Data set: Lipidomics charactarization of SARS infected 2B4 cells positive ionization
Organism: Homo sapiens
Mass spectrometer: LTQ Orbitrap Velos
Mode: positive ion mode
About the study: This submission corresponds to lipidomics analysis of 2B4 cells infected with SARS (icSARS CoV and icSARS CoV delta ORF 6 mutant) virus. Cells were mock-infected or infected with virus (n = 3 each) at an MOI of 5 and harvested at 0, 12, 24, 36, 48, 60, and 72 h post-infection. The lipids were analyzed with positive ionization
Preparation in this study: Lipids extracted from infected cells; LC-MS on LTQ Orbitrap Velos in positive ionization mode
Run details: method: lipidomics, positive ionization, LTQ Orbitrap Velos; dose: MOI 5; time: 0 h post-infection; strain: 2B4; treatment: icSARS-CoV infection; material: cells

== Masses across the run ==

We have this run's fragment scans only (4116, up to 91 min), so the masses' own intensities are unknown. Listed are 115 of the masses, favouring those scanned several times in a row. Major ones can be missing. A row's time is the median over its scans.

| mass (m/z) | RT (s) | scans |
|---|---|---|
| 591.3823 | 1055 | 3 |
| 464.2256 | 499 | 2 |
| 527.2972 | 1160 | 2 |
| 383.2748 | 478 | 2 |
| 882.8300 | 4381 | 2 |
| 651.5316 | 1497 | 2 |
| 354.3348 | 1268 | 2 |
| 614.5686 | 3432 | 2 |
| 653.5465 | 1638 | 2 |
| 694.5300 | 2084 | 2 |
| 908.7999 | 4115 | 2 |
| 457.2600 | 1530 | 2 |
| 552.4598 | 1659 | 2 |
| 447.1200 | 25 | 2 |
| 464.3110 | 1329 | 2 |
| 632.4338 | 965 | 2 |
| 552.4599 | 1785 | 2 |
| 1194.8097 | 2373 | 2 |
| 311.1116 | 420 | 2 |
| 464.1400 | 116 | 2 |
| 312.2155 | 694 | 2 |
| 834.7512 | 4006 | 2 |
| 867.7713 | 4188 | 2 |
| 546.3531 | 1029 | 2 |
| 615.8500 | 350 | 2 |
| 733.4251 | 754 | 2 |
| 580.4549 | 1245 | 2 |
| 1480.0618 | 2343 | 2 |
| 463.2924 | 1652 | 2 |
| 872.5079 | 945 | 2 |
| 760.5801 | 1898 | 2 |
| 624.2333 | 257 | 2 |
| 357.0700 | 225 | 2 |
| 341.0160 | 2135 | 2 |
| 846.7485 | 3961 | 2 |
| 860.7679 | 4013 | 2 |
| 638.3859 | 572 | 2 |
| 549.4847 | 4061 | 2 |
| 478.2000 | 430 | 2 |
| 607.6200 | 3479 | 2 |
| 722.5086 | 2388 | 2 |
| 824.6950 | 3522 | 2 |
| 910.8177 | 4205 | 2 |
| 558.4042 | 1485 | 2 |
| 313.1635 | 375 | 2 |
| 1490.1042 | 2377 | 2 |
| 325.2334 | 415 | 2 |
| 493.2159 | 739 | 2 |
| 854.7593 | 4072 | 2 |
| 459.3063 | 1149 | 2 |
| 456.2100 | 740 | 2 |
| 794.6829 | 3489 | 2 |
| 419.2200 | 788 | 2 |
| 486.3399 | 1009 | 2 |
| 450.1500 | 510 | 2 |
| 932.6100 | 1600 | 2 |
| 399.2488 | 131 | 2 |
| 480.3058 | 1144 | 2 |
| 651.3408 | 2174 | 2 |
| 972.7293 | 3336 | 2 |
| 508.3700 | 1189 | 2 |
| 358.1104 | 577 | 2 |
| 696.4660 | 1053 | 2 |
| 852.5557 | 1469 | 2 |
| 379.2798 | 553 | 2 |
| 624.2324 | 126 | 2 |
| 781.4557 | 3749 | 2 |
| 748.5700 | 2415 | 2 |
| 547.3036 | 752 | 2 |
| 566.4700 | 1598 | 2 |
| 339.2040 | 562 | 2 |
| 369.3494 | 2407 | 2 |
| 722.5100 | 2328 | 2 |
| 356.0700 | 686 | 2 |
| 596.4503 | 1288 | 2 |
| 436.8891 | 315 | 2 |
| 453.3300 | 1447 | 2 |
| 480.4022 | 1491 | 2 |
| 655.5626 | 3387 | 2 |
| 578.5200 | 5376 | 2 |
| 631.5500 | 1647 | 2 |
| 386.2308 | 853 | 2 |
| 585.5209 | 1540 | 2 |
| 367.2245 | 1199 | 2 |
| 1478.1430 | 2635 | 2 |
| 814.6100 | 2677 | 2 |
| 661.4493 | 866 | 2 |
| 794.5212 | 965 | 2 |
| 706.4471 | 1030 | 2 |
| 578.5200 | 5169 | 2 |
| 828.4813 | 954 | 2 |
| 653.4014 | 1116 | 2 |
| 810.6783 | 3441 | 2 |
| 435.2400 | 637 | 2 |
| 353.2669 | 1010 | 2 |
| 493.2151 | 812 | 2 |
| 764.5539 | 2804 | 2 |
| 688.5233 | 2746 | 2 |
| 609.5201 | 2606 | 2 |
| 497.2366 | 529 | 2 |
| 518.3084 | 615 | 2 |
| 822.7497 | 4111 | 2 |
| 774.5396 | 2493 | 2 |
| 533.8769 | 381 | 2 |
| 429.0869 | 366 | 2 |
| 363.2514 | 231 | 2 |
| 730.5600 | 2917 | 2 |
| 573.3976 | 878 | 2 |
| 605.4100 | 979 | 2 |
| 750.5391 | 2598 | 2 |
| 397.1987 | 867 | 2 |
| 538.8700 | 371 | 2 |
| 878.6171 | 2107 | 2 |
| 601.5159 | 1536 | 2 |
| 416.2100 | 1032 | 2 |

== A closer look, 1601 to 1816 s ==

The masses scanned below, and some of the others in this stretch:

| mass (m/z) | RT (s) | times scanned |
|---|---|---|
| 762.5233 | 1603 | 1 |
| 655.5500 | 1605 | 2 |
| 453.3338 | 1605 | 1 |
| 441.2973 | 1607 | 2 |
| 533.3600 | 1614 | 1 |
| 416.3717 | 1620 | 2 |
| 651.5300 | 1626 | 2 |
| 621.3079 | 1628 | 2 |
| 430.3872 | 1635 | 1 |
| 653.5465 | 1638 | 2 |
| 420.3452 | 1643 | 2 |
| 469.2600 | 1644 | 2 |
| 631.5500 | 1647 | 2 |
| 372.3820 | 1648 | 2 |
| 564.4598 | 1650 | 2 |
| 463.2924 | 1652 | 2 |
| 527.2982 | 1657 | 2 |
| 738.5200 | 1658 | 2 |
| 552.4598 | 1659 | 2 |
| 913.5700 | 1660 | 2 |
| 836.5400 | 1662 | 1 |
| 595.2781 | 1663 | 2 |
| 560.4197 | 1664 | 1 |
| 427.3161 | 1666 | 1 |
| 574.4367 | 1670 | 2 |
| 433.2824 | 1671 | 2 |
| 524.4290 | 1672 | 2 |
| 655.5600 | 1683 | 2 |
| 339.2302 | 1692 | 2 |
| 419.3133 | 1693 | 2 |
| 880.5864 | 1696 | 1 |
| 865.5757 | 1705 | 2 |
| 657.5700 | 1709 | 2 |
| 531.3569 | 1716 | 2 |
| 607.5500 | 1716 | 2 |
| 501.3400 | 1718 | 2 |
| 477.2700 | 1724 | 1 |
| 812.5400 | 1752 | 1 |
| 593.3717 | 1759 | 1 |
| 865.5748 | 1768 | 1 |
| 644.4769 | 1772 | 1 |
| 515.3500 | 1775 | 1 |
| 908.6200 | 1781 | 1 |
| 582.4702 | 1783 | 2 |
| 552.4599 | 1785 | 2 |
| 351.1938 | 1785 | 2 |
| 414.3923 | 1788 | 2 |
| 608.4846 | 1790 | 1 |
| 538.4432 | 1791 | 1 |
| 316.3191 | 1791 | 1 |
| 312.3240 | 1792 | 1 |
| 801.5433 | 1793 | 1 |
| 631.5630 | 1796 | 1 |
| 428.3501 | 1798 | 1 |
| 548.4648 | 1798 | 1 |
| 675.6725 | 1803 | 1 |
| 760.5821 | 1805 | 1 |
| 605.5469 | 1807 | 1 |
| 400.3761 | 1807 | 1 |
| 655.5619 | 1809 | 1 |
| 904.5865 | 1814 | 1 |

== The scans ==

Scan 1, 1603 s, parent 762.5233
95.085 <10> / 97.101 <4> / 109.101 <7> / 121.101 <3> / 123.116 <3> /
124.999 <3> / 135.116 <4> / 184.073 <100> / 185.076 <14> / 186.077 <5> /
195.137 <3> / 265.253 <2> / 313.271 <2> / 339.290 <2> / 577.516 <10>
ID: Likely formula C40H76NO10P ([M+H]+, ion C40H77NO10P+). Likely class: Glycerophospholipids.
Fragment ions:
- 95.085 = C7H11+
- 109.101 = C8H13+
- 184.073 = C5H15NO4P+
- 577.516 = C37H69O4+ (loss of C3H8NO6P)

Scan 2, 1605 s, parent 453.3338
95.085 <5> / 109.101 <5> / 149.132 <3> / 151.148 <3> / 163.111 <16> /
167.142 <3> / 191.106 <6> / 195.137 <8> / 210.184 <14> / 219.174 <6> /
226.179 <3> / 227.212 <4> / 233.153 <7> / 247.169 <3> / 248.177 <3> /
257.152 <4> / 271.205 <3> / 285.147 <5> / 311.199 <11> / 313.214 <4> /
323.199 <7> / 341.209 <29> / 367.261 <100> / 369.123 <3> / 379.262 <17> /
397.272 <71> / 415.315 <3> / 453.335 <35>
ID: The ion is C30H45O3+.
Fragment ions:
- 95.085 = C7H11+
- 109.101 = C8H13+
- 163.111 = C11H15O+
- 191.106 = C12H15O2+
- 195.137 = C12H19O2+
- 219.174 = C15H23O+
- 233.153 = C15H21O2+
- 285.147 = C18H21O3+ (loss of C12H24)
- 311.199 = C21H27O2+ (loss of C9H18O)
- 323.199 = C22H27O2+ (loss of C8H18O)
- 341.209 = C22H29O3+ (loss of C8H16)
- 367.261 = C25H35O2+ (loss of C5H10O)
- 379.262 = C26H35O2+ (loss of C4H10O)
- 397.272 = C26H37O3+ (loss of C4H8)
- 453.335 = C30H45O3+ (precursor)

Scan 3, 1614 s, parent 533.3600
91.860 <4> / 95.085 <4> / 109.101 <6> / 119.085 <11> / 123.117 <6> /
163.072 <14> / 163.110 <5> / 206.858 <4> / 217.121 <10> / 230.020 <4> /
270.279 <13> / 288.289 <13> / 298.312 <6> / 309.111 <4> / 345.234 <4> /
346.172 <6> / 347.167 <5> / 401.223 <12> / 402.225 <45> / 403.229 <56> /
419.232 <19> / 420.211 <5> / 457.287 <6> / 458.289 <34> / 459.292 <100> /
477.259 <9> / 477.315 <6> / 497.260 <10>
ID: Small ions: 123.117 C9H15+, 119.085 C9H11+, 109.101 C8H13+. No confident formula. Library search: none.

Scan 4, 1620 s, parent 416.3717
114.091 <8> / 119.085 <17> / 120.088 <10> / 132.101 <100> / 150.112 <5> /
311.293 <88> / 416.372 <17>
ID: The ion is C24H50NO4+. Likely class: Fatty Acyls.
Fragment ions:
- 114.091 = C6H12NO+
- 119.085 = C9H11+
- 132.101 = C6H14NO2+
- 150.112 = C6H16NO3+
- 311.293 = C20H39O2+ (loss of C4H11NO2)
- 416.372 = C24H50NO4+ (precursor)

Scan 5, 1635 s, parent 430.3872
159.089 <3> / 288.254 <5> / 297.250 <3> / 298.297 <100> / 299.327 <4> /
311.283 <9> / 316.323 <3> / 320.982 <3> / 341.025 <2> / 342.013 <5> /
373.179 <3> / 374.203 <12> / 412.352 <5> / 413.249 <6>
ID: Ion formula probably C25H52NO4+. A better scan would help confirm this.

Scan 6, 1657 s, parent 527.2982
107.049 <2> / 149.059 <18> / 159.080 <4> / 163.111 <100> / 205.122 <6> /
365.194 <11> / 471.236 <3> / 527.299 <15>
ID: Ion formula probably C31H43O7+.
Fragment ions:
- 149.059 = C9H9O2+
- 163.111 = C11H15O+
- 205.122 = C13H17O2+
- 365.194 = C20H29O6+ (loss of C11H14O)
- 527.299 = C31H43O7+ (precursor)

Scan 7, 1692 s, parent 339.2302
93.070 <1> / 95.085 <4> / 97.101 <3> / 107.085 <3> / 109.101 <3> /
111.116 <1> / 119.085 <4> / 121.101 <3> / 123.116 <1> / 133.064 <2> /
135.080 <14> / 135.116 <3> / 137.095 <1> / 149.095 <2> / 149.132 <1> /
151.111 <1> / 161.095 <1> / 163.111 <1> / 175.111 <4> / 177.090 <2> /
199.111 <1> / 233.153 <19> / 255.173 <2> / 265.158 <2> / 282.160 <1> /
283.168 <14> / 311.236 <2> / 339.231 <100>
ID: Likely formula C23H30O2 ([M+H]+, ion C23H31O2+).
Fragment ions:
- 93.070 = C7H9+
- 95.085 = C7H11+
- 97.101 = C7H13+
- 107.085 = C8H11+
- 109.101 = C8H13+
- 111.116 = C8H15+
- 119.085 = C9H11+
- 121.101 = C9H13+
- 123.116 = C9H15+
- 133.064 = C9H9O+
- 135.080 = C9H11O+
- 135.116 = C10H15+
- 137.095 = C9H13O+
- 149.095 = C10H13O+ (loss of C13H18O)
- 149.132 = C11H17+ (loss of C12H14O2)
- 151.111 = C10H15O+ (loss of C13H16O)
- 161.095 = C11H13O+ (loss of C12H18O)
- 163.111 = C11H15O+ (loss of C12H16O)
- 175.111 = C12H15O+ (loss of C11H16O)
- 177.090 = C11H13O2+ (loss of C12H18)
- 199.111 = C14H15O+ (loss of C9H16O)
- 233.153 = C15H21O2+ (loss of C8H10)
- 255.173 = C18H23O+ (loss of C5H8O)
- 265.158 = C19H21O+ (loss of C4H10O)
- 283.168 = C19H23O2+ (loss of C4H8)
- 311.236 = C22H31O+ (loss of CO)
- 339.231 = C23H31O2+ (precursor)

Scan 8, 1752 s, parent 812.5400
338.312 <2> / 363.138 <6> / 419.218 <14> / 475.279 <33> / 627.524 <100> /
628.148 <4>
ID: Ion formula probably C44H79NO10P+.
Fragment ions:
- 363.138 = C26H19O2+
- 475.279 = C24H44O7P+

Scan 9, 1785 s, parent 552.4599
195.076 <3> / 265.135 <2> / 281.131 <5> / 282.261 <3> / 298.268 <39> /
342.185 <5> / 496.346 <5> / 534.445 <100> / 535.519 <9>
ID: Ion formula probably C33H62NO5+. A better scan would help confirm this.

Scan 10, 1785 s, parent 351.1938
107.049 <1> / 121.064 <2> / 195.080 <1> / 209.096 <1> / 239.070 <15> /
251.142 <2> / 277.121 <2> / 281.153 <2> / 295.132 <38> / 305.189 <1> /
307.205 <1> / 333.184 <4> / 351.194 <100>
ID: The ion is C23H27O3+.
Fragment ions:
- 121.064 = C8H9O+
- 239.070 = C15H11O3+ (loss of C8H16)
- 251.142 = C18H19O+ (loss of C5H8O2)
- 277.121 = C19H17O2+ (loss of C4H10O)
- 281.153 = C19H21O2+ (loss of C4H6O)
- 295.132 = C19H19O3+ (loss of C4H8)
- 333.184 = C23H25O2+ (loss of H2O)
- 351.194 = C23H27O3+ (precursor)

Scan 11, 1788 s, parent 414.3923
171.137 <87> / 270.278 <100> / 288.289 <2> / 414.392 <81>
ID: The ion is C25H52NO3+.
Fragment ions:
- 171.137 = C10H19O2+
- 270.278 = C17H36NO+ (loss of C8H16O2)
- 414.392 = C25H52NO3+ (precursor)

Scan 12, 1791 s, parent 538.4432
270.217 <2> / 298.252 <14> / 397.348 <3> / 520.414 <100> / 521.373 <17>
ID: Ion formula probably C32H60NO5+. A better scan would help confirm this.

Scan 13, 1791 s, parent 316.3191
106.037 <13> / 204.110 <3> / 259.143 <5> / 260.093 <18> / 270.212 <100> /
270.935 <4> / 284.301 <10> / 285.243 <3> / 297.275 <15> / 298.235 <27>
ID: Ion formula probably C19H42NO2+.

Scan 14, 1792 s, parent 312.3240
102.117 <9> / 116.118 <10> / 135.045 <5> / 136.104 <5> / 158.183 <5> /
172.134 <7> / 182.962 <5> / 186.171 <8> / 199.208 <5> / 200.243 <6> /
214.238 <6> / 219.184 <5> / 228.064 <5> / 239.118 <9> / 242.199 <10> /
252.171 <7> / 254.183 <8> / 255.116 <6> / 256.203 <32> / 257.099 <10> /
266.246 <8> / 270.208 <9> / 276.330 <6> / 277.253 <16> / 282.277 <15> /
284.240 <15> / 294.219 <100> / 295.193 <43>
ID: Ion formula probably C20H42NO+. A better scan would help confirm this.

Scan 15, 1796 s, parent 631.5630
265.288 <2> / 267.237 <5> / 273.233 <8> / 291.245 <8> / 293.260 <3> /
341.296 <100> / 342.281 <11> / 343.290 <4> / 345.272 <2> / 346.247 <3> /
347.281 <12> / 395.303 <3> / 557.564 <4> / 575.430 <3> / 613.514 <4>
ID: Ion formula probably C41H75O4+. A better scan would help confirm this. Much of the strong signal is not assigned to this ion.

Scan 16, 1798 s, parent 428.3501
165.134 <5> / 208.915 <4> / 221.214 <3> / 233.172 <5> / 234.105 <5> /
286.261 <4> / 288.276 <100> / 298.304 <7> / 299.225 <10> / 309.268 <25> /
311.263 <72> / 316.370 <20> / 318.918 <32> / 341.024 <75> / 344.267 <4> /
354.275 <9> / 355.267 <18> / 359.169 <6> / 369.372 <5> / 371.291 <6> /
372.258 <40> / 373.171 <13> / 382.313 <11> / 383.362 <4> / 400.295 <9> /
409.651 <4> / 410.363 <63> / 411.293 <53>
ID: Ion formula probably C28H46NO2+. A better scan would help confirm this. Much of the strong signal is not assigned to this ion.

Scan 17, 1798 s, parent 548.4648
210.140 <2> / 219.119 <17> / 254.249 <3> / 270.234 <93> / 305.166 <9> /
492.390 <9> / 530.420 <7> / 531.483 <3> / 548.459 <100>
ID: Tentative formulas, best first: C34H62NO4+, score 0.29. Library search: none.

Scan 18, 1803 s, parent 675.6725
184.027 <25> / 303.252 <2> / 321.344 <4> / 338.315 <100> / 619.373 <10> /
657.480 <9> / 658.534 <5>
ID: Ion formula probably C44H87N2O2+. A better scan would help confirm this.

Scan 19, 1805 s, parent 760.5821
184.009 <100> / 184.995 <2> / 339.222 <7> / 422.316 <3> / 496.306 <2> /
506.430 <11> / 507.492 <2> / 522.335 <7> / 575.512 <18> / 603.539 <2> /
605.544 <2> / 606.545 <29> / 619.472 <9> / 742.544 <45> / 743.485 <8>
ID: Ion formula probably C42H83NO8P+. A better scan would help confirm this.

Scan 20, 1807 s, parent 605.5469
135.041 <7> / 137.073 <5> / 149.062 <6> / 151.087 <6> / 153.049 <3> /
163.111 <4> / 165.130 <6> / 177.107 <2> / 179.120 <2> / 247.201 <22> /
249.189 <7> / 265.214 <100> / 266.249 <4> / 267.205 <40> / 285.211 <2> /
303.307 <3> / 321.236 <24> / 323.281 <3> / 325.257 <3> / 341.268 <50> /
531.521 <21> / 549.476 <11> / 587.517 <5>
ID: Likely formula C39H74O5 ([M+H-H2O]+, ion C39H73O4+). Likely class: Glycerolipids. A better scan would help confirm this.
Fragment ions:
- 163.111 = C11H15O+
- 265.214 = C17H29O2+
- 341.268 = C20H37O4+

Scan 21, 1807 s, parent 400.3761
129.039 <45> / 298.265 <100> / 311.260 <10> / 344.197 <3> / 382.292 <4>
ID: Ion formula probably C24H50NO3+. A better scan would help confirm this. Much of the strong signal is not assigned to this ion.

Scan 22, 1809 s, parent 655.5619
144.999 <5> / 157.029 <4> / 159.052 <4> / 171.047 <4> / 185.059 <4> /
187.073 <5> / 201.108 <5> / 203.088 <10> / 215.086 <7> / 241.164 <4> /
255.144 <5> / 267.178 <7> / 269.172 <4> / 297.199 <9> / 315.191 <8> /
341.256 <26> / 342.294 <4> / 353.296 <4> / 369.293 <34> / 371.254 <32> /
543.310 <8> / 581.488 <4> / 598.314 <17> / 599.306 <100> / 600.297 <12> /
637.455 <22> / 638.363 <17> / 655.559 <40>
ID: The ion is C43H75O4+. A better scan would help confirm this. Much of the strong signal is not assigned to this ion.

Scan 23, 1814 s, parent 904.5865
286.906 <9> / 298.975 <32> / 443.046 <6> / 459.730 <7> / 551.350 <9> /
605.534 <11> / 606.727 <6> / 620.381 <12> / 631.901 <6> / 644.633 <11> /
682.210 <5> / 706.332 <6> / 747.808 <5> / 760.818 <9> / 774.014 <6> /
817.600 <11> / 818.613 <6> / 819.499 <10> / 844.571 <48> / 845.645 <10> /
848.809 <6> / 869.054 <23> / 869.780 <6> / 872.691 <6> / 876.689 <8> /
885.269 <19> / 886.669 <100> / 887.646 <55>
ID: Ion formula probably C47H87NO13P+. Much of the strong signal is not assigned to this ion.

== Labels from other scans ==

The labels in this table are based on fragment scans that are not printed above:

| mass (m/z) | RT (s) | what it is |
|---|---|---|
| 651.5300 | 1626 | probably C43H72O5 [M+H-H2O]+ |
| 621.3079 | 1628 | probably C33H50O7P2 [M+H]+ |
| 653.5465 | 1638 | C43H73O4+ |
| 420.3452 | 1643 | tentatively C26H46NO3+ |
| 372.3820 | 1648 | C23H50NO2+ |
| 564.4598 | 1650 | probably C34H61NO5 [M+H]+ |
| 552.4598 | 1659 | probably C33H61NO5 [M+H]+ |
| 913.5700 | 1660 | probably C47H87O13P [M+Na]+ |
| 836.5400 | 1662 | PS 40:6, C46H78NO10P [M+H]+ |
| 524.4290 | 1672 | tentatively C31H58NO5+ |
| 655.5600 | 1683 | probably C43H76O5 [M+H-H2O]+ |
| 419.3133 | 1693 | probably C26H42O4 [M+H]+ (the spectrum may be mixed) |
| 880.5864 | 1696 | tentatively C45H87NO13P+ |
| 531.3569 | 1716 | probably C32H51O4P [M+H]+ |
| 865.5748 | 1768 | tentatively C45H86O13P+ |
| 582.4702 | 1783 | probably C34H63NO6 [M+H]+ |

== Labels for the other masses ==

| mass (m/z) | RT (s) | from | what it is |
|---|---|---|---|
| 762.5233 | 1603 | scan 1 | probably C40H76NO10P [M+H]+ |
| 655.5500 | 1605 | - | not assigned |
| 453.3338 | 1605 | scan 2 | C30H45O3+ |
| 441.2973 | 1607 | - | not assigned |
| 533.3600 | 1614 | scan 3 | not assigned |
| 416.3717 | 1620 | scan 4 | C24H50NO4+ |
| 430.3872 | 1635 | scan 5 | tentatively C25H52NO4+ |
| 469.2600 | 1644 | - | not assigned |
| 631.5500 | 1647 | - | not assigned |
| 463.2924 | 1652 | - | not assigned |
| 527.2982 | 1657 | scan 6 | tentatively C31H43O7+ |
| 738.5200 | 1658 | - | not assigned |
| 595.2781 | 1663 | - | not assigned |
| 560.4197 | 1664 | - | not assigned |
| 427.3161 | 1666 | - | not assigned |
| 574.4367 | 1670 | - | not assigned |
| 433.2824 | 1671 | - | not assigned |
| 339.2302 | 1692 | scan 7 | probably C23H30O2 [M+H]+ |
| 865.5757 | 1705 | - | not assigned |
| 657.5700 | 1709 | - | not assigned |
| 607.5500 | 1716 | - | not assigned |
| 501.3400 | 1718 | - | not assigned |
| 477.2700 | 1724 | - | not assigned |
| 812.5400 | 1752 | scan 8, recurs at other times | tentatively C44H79NO10P+ (perhaps background, or a peak's tail) |
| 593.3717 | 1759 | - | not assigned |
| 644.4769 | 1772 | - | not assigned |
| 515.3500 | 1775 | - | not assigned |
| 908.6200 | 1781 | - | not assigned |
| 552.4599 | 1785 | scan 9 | tentatively C33H62NO5+ |
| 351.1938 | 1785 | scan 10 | C23H27O3+ |
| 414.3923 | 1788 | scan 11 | C25H52NO3+ |
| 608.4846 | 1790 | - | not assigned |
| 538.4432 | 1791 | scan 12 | tentatively C32H60NO5+ |
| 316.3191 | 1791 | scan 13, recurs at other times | tentatively C19H42NO2+ (perhaps background, or a peak's tail) |
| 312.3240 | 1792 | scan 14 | tentatively C20H42NO+ |
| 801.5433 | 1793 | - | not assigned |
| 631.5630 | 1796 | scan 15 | tentatively C41H75O4+ (the spectrum may be mixed) |
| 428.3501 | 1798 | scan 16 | tentatively C28H46NO2+ (the spectrum may be mixed) |
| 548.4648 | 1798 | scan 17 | not assigned |
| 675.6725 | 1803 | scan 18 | tentatively C44H87N2O2+ |
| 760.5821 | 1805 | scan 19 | tentatively C42H83NO8P+ |
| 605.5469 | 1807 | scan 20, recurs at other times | probably C39H74O5 [M+H-H2O]+ (perhaps background, or a peak's tail) |
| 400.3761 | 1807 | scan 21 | tentatively C24H50NO3+ (the spectrum may be mixed) |
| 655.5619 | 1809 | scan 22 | probably C43H75O4+ (the spectrum may be mixed) |
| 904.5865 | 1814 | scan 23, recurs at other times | tentatively C47H87NO13P+ (the spectrum may be mixed) (perhaps background, or a peak's tail) |